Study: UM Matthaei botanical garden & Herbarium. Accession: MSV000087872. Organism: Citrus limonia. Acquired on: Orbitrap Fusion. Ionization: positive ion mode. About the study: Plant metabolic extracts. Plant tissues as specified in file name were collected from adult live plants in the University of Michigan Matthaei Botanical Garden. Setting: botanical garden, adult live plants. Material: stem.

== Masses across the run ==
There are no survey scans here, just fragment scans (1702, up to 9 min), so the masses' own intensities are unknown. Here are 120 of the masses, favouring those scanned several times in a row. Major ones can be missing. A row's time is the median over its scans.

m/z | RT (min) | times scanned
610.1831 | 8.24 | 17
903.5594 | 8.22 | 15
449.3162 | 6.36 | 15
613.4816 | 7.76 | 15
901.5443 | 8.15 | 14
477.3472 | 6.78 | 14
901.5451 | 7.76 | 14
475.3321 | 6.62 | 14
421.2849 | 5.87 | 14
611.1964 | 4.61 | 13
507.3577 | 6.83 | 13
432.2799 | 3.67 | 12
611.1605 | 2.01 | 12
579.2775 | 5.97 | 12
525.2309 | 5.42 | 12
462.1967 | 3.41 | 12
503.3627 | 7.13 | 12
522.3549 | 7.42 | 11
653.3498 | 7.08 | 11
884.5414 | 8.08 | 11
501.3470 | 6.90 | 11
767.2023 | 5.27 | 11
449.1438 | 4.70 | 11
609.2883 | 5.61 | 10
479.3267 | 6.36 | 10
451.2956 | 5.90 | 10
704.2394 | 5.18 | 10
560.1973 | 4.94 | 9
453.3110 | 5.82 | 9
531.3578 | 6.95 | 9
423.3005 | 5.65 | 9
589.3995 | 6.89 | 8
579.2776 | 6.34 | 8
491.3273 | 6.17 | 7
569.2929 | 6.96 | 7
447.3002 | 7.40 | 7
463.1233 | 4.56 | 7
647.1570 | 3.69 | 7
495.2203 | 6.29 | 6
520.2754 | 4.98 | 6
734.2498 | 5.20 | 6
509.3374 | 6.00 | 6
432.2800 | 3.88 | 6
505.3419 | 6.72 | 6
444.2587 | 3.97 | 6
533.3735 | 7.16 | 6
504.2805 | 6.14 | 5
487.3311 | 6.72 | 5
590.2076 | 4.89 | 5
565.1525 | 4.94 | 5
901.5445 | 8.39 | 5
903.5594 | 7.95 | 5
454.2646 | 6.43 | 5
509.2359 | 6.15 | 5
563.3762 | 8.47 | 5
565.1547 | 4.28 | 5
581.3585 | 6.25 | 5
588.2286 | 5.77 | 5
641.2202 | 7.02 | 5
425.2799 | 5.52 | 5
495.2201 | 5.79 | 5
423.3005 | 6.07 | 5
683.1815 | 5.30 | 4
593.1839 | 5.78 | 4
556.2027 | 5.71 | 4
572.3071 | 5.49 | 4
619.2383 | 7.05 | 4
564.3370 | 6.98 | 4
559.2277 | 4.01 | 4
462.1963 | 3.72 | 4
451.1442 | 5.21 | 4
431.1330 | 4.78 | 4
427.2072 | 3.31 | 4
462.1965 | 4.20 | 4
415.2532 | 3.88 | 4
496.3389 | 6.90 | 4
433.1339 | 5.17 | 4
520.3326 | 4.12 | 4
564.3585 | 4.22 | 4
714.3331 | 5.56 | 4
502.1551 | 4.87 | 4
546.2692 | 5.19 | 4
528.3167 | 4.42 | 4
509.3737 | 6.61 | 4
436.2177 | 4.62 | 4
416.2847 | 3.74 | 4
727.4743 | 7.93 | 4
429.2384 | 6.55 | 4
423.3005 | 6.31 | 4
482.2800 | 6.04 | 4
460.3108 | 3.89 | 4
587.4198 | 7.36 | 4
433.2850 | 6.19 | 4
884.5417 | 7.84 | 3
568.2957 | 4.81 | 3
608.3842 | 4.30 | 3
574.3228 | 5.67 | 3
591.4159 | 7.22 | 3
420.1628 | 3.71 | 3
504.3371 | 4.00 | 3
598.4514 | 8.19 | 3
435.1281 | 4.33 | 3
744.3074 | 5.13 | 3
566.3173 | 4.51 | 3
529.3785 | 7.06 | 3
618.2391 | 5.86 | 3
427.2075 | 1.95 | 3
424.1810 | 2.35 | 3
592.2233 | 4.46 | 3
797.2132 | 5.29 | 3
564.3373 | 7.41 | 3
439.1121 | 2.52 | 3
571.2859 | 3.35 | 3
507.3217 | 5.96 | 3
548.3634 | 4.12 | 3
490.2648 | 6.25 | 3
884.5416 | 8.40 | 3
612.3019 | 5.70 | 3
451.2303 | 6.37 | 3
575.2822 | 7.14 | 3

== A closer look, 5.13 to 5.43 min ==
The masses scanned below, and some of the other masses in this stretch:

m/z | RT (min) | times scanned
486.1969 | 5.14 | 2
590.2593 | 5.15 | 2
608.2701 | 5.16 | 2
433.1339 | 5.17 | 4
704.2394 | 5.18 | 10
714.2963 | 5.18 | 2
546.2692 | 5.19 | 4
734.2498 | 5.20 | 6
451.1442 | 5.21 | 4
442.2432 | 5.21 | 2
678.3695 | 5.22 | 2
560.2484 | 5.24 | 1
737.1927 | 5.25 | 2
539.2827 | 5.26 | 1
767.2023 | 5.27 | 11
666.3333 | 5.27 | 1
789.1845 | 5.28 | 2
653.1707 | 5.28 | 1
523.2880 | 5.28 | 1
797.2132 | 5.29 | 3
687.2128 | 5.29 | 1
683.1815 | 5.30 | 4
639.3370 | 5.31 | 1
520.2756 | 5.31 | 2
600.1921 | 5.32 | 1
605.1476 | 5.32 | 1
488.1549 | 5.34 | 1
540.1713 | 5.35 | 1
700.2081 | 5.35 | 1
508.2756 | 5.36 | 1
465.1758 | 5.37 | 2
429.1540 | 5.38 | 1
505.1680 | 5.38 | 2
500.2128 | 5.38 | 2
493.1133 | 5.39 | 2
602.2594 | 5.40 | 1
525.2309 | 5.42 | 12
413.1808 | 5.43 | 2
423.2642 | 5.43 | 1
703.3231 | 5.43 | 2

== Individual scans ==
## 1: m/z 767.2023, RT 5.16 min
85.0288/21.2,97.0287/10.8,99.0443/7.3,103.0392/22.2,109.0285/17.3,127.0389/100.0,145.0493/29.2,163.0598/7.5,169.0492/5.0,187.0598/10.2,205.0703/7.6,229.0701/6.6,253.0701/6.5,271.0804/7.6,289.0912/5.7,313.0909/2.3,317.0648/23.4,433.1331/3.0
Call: C34H39O20+; most likely C34H38O20 as [M+H]+. No structure assigned. Confidence 0.82.
Chance of each structure for C34H38O20 [M+H]+:
COc1cc(-c2oc3cc(O)cc(O)c3c(=O)c2OC2OC(COC(=O)CC(C)(O)CC(=O)O)C(O)C(O)C2OC2OC(C)C(=O)C(O)C2O)ccc1O (in silico) (0.11)
none of these (0.89)
Peaks:
317.0648 C16H13O7+
289.0912 C12H17O8+
253.0701 C12H13O6+
229.0701 C10H13O6+
205.0703 C8H13O6+
187.0598 C8H11O5+
169.0492 C8H9O4+
163.0598 C6H11O5+
145.0493 C6H9O4+
127.0389 C6H7O3+
109.0285 C6H5O2+
103.0392 C4H7O3+
99.0443 C5H7O2+
97.0287 C5H5O2+
85.0288 C4H5O2+

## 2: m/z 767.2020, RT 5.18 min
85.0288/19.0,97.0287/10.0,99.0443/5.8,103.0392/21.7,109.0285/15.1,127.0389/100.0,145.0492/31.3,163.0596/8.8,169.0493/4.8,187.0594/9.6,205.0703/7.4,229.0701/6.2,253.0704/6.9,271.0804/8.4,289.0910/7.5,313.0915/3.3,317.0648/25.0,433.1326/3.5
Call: C34H39O20+; most likely C34H38O20 as [M+H]+. No structure assigned. Confidence 0.83.
Chance of each structure for C34H38O20 [M+H]+:
COc1cc(-c2oc3cc(O)cc(O)c3c(=O)c2OC2OC(COC(=O)CC(C)(O)CC(=O)O)C(O)C(O)C2OC2OC(C)C(=O)C(O)C2O)ccc1O (in silico) (0.11)
none of these (0.89)
Peaks:
317.0648 C16H13O7+
253.0704 C12H13O6+
229.0701 C10H13O6+
205.0703 C8H13O6+
187.0594 C8H11O5+
169.0493 C8H9O4+
163.0596 C6H11O5+
145.0492 C6H9O4+
127.0389 C6H7O3+
109.0285 C6H5O2+
103.0392 C4H7O3+
99.0443 C5H7O2+
97.0287 C5H5O2+
85.0288 C4H5O2+

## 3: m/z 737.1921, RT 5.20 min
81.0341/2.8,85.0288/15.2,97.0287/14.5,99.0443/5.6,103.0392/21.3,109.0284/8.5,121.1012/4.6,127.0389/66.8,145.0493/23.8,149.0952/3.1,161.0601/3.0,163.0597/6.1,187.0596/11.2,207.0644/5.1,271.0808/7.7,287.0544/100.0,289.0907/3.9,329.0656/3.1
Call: Composition C33H37O19+; not identified further. Confidence 0.95.
Peaks:
287.0544 C15H11O6+
271.0808 C12H15O7+
207.0644 C11H11O4+
187.0596 C8H11O5+
163.0597 C6H11O5+
145.0493 C6H9O4+
127.0389 C6H7O3+
121.1012 C9H13+
109.0284 C6H5O2+
103.0392 C4H7O3+
99.0443 C5H7O2+
97.0287 C5H5O2+
85.0288 C4H5O2+

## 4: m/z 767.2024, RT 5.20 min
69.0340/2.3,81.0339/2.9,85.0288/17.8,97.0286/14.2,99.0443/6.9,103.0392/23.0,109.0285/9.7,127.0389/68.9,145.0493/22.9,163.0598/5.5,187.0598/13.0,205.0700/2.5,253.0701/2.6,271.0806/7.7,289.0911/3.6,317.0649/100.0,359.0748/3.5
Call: Composition C34H39O20+; not identified further. Confidence 0.98.
Peaks:
317.0649 C16H13O7+
271.0806 C12H15O7+
187.0598 C8H11O5+
163.0598 C6H11O5+
145.0493 C6H9O4+
127.0389 C6H7O3+
109.0285 C6H5O2+
103.0392 C4H7O3+
99.0443 C5H7O2+
97.0286 C5H5O2+
85.0288 C4H5O2+

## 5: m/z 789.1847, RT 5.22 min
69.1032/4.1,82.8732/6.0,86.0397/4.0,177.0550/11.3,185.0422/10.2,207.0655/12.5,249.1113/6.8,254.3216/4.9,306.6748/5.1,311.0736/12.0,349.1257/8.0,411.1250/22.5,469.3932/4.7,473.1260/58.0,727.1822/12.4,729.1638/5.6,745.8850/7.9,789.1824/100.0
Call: Elutes with scan 1, and the two masses fit one molecule, C34H38O20, as [M+H]+ there and [M+Na]+ here. So this ion is probably C34H38NaO20+.
Peaks:
789.1824 C34H38NaO20+ precursor
729.1638 C32H34NaO18+ loss of C2H4O2
473.1260 C18H26NaO13+
349.1257 C16H22NaO7+
311.0736 C12H16NaO8+
207.0655 C11H11O4+
185.0422 C6H10NaO5+
177.0550 C10H9O3+

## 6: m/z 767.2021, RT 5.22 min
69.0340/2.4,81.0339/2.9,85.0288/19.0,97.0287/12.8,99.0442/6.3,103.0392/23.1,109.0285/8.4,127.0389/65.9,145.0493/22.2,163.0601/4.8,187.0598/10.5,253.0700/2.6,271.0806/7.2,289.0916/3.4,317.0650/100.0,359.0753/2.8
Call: Composition C34H39O20+; not identified further. Confidence 0.98.
Peaks:
317.0650 C16H13O7+
271.0806 C12H15O7+
187.0598 C8H11O5+
163.0601 C6H11O5+
145.0493 C6H9O4+
127.0389 C6H7O3+
109.0285 C6H5O2+
103.0392 C4H7O3+
99.0442 C5H7O2+
97.0287 C5H5O2+
85.0288 C4H5O2+

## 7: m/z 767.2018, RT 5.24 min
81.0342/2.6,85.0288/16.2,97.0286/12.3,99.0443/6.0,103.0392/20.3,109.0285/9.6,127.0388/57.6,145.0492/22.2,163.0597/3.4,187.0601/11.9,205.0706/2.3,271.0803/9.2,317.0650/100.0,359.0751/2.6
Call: Composition C34H39O20+; not identified further. Confidence 0.98.
Peaks:
317.0650 C16H13O7+
187.0601 C8H11O5+
145.0492 C6H9O4+
127.0388 C6H7O3+
109.0285 C6H5O2+
103.0392 C4H7O3+
99.0443 C5H7O2+
97.0286 C5H5O2+
85.0288 C4H5O2+

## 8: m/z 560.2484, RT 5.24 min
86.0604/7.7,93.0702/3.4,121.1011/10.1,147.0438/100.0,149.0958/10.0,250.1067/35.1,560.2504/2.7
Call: Best ion formula, uncertain: C29H38NO10+. Confidence 0.79.
Peaks:
560.2504 C29H38NO10+ precursor
250.1067 C13H16NO4+
149.0958 C10H13O+
147.0438 C9H7O2+
121.1011 C9H13+

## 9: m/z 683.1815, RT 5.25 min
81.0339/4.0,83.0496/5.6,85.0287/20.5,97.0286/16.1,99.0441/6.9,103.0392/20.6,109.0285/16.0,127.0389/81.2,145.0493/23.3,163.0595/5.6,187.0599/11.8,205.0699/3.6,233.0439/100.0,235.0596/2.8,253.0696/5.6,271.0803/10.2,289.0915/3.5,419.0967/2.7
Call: Composition C30H35O18+; not identified further. Confidence 0.97.
Peaks:
233.0439 C12H9O5+
187.0599 C8H11O5+
163.0595 C6H11O5+
145.0493 C6H9O4+
127.0389 C6H7O3+
109.0285 C6H5O2+
103.0392 C4H7O3+
99.0441 C5H7O2+
97.0286 C5H5O2+
85.0287 C4H5O2+
83.0496 C5H7O+
81.0339 C5H5O+

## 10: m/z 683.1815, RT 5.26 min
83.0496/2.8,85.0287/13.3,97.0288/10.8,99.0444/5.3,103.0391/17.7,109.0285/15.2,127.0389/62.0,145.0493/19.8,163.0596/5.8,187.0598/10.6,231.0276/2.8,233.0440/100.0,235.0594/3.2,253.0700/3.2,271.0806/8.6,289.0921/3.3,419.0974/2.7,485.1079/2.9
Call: Composition C30H35O18+; not identified further. Confidence 0.97.
Peaks:
271.0806 C12H15O7+
233.0440 C12H9O5+
187.0598 C8H11O5+
163.0596 C6H11O5+
145.0493 C6H9O4+
127.0389 C6H7O3+
109.0285 C6H5O2+
103.0391 C4H7O3+
99.0444 C5H7O2+
97.0288 C5H5O2+
85.0287 C4H5O2+

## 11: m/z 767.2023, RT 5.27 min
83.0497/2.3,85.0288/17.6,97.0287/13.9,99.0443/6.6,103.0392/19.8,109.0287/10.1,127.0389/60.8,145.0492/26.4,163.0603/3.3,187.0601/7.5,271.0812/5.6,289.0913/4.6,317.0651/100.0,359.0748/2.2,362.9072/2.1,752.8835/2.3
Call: Composition C34H39O20+; not identified further. Confidence 0.98.
Peaks:
317.0651 C16H13O7+
289.0913 C12H17O8+
271.0812 C12H15O7+
187.0601 C8H11O5+
145.0492 C6H9O4+
127.0389 C6H7O3+
109.0287 C6H5O2+
103.0392 C4H7O3+
99.0443 C5H7O2+
97.0287 C5H5O2+
85.0288 C4H5O2+

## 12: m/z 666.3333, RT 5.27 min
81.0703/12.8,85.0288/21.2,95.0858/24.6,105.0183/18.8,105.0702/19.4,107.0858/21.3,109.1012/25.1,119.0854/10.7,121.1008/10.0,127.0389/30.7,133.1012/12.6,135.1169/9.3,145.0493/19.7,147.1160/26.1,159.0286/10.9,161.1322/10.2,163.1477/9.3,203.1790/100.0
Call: C30H52NO15+; most likely C30H48O15 as [M+NH4]+. No structure assigned. Confidence 0.98.
Peaks:
203.1790 C15H23+
163.1477 C12H19+
161.1322 C12H17+
159.0286 C6H7O5+
147.1160 C11H15+
145.0493 C6H9O4+
135.1169 C10H15+
133.1012 C10H13+
127.0389 C6H7O3+
121.1008 C9H13+
119.0854 C9H11+
109.1012 C8H13+
107.0858 C8H11+
105.0702 C8H9+
105.0183 C3H5O4+
95.0858 C7H11+
85.0288 C4H5O2+
81.0703 C6H9+

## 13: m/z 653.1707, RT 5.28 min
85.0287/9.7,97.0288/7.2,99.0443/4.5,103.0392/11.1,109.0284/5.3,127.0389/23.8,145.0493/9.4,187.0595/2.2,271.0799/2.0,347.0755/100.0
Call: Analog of Spinacetin 3-gentiobioside (COc1cc(-c2oc3cc(O)c(OC)c(O)c3c(=O)c2OC2OC(COC3OC(CO)C(O)C(O)C3O)C(O)C(O)C2O)ccc1O); mass difference -18.0106, -H2O. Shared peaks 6, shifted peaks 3. Ion formula C29H33O17+. Most simply water lost: an anhydro form, or an in-source dehydration ion of the same compound, position undetermined. The scaffold is a hypothesis.
Peaks:
347.0755 C17H15O8+
145.0493 C6H9O4+
127.0389 C6H7O3+
109.0284 C6H5O2+
97.0288 C5H5O2+
85.0287 C4H5O2+

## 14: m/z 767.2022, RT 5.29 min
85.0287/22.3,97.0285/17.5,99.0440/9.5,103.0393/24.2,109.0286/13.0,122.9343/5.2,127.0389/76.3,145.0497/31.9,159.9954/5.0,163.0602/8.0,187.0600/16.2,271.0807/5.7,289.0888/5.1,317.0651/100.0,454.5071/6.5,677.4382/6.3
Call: C34H39O20+; most likely C34H38O20 as [M+H]+. No structure assigned. Confidence 0.84.
Chance of each structure for C34H38O20 [M+H]+:
COc1cc(-c2oc3cc(O)cc(O)c3c(=O)c2OC2OC(COC(=O)CC(C)(O)CC(=O)O)C(O)C(O)C2OC2OC(C)C(=O)C(O)C2O)ccc1O (in silico) (0.11)
none of these (0.89)
Peaks:
317.0651 C16H13O7+
271.0807 C12H15O7+
187.0600 C8H11O5+
163.0602 C6H11O5+
145.0497 C6H9O4+
127.0389 C6H7O3+
109.0286 C6H5O2+
103.0393 C4H7O3+
99.0440 C5H7O2+
97.0285 C5H5O2+
85.0287 C4H5O2+

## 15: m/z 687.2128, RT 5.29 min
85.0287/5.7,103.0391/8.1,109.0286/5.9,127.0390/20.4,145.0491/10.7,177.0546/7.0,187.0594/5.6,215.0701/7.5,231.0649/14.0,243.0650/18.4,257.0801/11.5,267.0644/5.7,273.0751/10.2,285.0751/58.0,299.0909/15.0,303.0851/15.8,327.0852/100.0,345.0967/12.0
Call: Best ion formula, uncertain: C30H39O18+. Confidence 0.70.
Peaks:
345.0967 C18H17O7+
299.0909 C17H15O5+
285.0751 C16H13O5+
273.0751 C15H13O5+
243.0650 C14H11O4+
231.0649 C13H11O4+
215.0701 C13H11O3+
187.0594 C8H11O5+
177.0546 C10H9O3+
145.0491 C6H9O4+
127.0390 C6H7O3+
109.0286 C6H5O2+
103.0391 C4H7O3+
85.0287 C4H5O2+

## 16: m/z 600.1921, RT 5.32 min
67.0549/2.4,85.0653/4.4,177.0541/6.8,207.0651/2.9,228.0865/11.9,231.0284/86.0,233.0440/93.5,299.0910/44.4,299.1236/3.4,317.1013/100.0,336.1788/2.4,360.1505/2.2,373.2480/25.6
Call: C26H34NO15+; most likely C26H30O15 as [M+NH4]+. No structure assigned. Confidence 0.94. Likely class: Coumarins and derivatives.
Peaks:
317.1013 C17H17O6+
299.0910 C17H15O5+
233.0440 C12H9O5+
231.0284 C12H7O5+
228.0865 C10H14NO5+
177.0541 C10H9O3+
85.0653 C5H9O+

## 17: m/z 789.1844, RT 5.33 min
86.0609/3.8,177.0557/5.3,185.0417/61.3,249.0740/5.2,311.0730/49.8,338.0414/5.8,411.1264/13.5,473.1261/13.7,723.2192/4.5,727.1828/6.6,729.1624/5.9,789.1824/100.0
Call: Elutes with scan 1, and the two masses fit one molecule, C34H38O20, as [M+H]+ there and [M+Na]+ here. The ion is then C34H38NaO20+.
Peaks:
789.1824 C34H38NaO20+ precursor
729.1624 C32H34NaO18+ loss of C2H4O2
727.1828 C33H36NaO17+ loss of CH2O3
473.1261 C18H26NaO13+
411.1264 C17H24NaO10+
311.0730 C12H16NaO8+
249.0740 C11H14NaO5+
185.0417 C6H10NaO5+
177.0557 C10H9O3+

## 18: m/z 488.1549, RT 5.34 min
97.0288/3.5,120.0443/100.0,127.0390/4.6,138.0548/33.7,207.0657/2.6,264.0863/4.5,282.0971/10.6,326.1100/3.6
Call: Composition C24H26NO10+; not identified further. This scan alone may not settle the call. Confidence 0.90.
Peaks:
282.0971 C13H16NO6+
264.0863 C13H14NO5+
138.0548 C7H8NO2+
127.0390 C6H7O3+
120.0443 C7H6NO+

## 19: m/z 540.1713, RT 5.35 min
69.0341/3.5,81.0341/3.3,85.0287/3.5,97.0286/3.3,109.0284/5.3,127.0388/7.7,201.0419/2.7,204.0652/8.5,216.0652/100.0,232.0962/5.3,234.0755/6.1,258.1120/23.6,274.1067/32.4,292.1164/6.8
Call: Best ion formula, uncertain: C24H30NO13+. Confidence 0.84.
Peaks:
274.1067 C15H16NO4+
258.1120 C15H16NO3+
234.0755 C12H12NO4+
232.0962 C13H14NO3+
216.0652 C12H10NO3+
204.0652 C11H10NO3+
127.0388 C6H7O3+
109.0284 C6H5O2+

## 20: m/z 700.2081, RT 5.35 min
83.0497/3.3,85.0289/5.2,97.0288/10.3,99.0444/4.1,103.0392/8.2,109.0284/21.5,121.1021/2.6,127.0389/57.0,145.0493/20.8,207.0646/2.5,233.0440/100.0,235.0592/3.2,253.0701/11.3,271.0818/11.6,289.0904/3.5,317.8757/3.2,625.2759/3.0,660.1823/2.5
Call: Best ion formula, uncertain: C30H38NO18+. Confidence 0.79.
Peaks:
271.0818 C12H15O7+
253.0701 C12H13O6+
233.0440 C12H9O5+
145.0493 C6H9O4+
127.0389 C6H7O3+
109.0284 C6H5O2+
103.0392 C4H7O3+
99.0444 C5H7O2+
97.0288 C5H5O2+
85.0289 C4H5O2+

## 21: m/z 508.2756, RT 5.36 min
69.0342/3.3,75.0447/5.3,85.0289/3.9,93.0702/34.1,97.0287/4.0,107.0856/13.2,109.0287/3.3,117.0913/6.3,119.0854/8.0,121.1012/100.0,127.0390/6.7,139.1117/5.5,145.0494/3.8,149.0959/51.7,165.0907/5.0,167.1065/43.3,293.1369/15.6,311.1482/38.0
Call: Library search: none. No confident formula. Low-mass fragments fit 149.0959 C10H13O+, 139.1117 C9H15O+, 127.0390 C6H7O3+, 121.1012 C9H13+, 119.0854 C9H11+, 117.0913 C6H13O2+, 107.0856 C8H11+, 93.0702 C7H9+, 75.0447 C3H7O2+.

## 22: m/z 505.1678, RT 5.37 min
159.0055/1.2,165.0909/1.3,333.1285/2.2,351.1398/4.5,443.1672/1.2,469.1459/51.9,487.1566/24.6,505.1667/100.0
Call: Best ion formula, uncertain: C23H30NaO11+. Confidence 0.65.
Peaks:
505.1667 C23H30NaO11+ precursor
487.1566 C23H28NaO10+ loss of H2O

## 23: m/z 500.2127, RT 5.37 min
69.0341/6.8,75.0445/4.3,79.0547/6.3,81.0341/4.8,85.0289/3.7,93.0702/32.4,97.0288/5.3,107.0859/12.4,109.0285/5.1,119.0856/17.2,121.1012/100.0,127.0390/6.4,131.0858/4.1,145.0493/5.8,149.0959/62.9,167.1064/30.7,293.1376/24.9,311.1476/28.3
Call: C23H34NO11+; most likely C23H30O11 as [M+NH4]+. No structure assigned. Confidence 0.99. Likely class: Saccharolipids.
Peaks:
167.1064 C10H15O2+
149.0959 C10H13O+
145.0493 C6H9O4+
131.0858 C10H11+
127.0390 C6H7O3+
121.1012 C9H13+
119.0856 C9H11+
109.0285 C6H5O2+
107.0859 C8H11+
97.0288 C5H5O2+
93.0702 C7H9+
81.0341 C5H5O+
79.0547 C6H7+
75.0445 C3H7O2+
69.0341 C4H5O+

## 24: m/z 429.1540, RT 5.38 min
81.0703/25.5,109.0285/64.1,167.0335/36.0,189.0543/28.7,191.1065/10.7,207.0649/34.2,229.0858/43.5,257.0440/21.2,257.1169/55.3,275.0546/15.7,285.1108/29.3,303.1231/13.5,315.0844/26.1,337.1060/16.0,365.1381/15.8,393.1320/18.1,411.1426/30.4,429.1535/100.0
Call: Composition C23H25O8+; not identified further. Confidence 0.98.
Peaks:
429.1535 C23H25O8+ precursor
365.1381 C22H21O5+ loss of CH2O2 + H2O
303.1231 C17H19O5+
275.0546 C14H11O6+
257.1169 C16H17O3+
257.0440 C14H9O5+
229.0858 C14H13O3+
207.0649 C11H11O4+
191.1065 C12H15O2+
189.0543 C11H9O3+
167.0335 C8H7O4+
109.0285 C6H5O2+
81.0703 C6H9+

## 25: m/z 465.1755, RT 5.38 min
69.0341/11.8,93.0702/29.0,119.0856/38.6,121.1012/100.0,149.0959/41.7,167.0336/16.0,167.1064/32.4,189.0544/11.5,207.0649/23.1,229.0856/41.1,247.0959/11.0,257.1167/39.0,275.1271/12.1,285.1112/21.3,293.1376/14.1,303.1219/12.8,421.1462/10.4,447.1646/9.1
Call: Composition C23H29O10+; not identified further. Confidence 0.96.
Peaks:
447.1646 C23H27O9+ loss of H2O
275.1271 C16H19O4+
257.1167 C16H17O3+
247.0959 C14H15O4+
229.0856 C14H13O3+
207.0649 C11H11O4+
189.0544 C11H9O3+
167.1064 C10H15O2+
167.0336 C8H7O4+
149.0959 C10H13O+
121.1012 C9H13+
119.0856 C9H11+
93.0702 C7H9+
69.0341 C4H5O+

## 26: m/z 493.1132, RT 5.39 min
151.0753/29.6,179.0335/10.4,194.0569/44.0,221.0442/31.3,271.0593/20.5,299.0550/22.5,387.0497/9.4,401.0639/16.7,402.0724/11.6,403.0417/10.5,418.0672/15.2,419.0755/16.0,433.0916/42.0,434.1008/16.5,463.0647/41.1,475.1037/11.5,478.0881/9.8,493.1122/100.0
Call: Tentatively Moellendorffilin, COc1c2c(c3ccoc3c1OC)OC(=O)C1C3C(=O)Oc4c(c(OC)c(OC)c5occc45)C3C21 or a related isomer (C26H20O10, [M+H]+). Confidence 0.51.
Chance of each structure for C26H20O10 [M+H]+:
Moellendorffilin, COc1c2c(c3ccoc3c1OC)OC(=O)C1C3C(=O)Oc4c(c(OC)c(OC)c5occc45)C3C21 (0.37)
none of these (0.63)
Peaks:
493.1122 C26H21O10+ precursor
475.1037 C26H19O9+ loss of H2O
434.1008 C24H18O8+•
433.0916 C24H17O8+ loss of C2H4O2
419.0755 C23H15O8+ loss of C3H6O2
299.0550 C16H11O6+
221.0442 C11H9O5+
194.0569 C10H10O4+•
179.0335 C9H7O4+
151.0753 C9H11O2+

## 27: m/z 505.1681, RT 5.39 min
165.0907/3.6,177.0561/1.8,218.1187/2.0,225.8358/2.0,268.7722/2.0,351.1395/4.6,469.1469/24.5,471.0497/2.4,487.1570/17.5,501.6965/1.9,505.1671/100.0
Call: Comes out with scan 23, and the two masses fit one molecule, C23H30O11, as [M+NH4]+ there and [M+Na]+ here. That would make the ion C23H30NaO11+.
Peaks:
505.1671 C23H30NaO11+ precursor
487.1570 C23H28NaO10+ loss of H2O
165.0907 C10H13O2+

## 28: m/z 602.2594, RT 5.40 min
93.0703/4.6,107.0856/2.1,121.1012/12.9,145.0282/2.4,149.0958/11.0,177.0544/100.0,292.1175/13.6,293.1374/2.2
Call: Best ion formula, uncertain: C31H40NO11+. Confidence 0.78.
Peaks:
292.1175 C15H18NO5+
177.0544 C10H9O3+
149.0958 C10H13O+
121.1012 C9H13+
93.0703 C7H9+

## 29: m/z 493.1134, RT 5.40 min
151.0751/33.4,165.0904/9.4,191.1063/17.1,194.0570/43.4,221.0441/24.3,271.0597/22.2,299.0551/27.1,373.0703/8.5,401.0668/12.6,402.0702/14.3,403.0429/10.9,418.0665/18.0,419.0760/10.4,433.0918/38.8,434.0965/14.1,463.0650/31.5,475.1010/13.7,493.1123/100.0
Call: Tentatively Moellendorffilin, COc1c2c(c3ccoc3c1OC)OC(=O)C1C3C(=O)Oc4c(c(OC)c(OC)c5occc45)C3C21 or a related isomer (C26H20O10, [M+H]+). Confidence 0.51.
Chance of each structure for C26H20O10 [M+H]+:
Moellendorffilin, COc1c2c(c3ccoc3c1OC)OC(=O)C1C3C(=O)Oc4c(c(OC)c(OC)c5occc45)C3C21 (0.37)
none of these (0.63)
Peaks:
493.1123 C26H21O10+ precursor
463.0650 C24H15O10+ loss of C2H6
433.0918 C24H17O8+ loss of C2H4O2
419.0760 C23H15O8+ loss of C3H6O2
401.0668 C23H13O7+ loss of C3H8O3
373.0703 C22H13O6+
299.0551 C16H11O6+
271.0597 C15H11O5+
221.0441 C11H9O5+
194.0570 C10H10O4+•
165.0904 C10H13O2+
151.0751 C9H11O2+

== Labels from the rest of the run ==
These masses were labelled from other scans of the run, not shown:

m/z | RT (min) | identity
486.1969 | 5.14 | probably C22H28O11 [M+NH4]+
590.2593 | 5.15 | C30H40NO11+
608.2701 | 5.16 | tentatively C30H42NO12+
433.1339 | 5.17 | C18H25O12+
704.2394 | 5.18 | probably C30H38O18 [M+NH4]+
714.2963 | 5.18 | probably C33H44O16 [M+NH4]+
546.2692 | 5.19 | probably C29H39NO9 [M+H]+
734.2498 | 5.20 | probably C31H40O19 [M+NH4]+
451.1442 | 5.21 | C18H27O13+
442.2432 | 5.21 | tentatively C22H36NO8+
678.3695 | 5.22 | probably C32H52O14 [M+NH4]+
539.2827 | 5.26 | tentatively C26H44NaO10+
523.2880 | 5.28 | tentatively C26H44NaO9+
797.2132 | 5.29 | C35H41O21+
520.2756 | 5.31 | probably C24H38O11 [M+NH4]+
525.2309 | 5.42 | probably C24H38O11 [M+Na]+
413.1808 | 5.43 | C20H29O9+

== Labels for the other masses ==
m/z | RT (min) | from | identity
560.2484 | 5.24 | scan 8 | tentatively C29H38NO10+
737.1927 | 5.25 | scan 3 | C33H37O19+
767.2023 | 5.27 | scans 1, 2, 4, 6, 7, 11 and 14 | probably C34H38O20 [M+H]+
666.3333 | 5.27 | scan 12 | probably C30H48O15 [M+NH4]+
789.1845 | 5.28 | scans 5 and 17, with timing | probably [M+Na]+ of the molecule that gives 767.2023 (C34H38O20)
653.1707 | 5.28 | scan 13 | C29H33O17+
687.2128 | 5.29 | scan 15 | tentatively C30H39O18+
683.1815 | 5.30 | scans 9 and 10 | C30H35O18+
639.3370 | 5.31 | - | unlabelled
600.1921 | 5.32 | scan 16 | probably C26H30O15 [M+NH4]+
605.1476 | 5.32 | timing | probably [M+Na]+ of the molecule that gives 600.1921 (C26H30O15)
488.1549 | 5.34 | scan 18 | probably C24H26NO10+
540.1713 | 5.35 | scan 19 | tentatively C24H30NO13+
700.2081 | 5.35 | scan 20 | tentatively C30H38NO18+
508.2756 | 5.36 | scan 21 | unlabelled
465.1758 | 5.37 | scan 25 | C23H29O10+
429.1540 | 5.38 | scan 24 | C23H25O8+
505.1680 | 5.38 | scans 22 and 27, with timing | probably [M+Na]+ of the molecule that gives 500.2128 (C23H30O11)
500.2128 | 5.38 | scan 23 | probably C23H30O11 [M+NH4]+
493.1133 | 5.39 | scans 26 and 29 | tentatively Moellendorffilin or an isomer, C26H20O10 [M+H]+
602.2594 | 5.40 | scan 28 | tentatively C31H40NO11+
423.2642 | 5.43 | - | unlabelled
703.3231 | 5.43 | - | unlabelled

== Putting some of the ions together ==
- At 5.27 min, 2 masses probably come from one molecule, C34H38O20: 767.2023 [M+H]+ and 789.1845 [M+Na]+.
- At 5.32 min, 2 masses probably come from one molecule, C26H30O15: 600.1921 [M+NH4]+ and 605.1476 [M+Na]+.
- At 5.38 min, 2 masses probably come from one molecule, C23H30O11: 500.2128 [M+NH4]+ and 505.1680 [M+Na]+.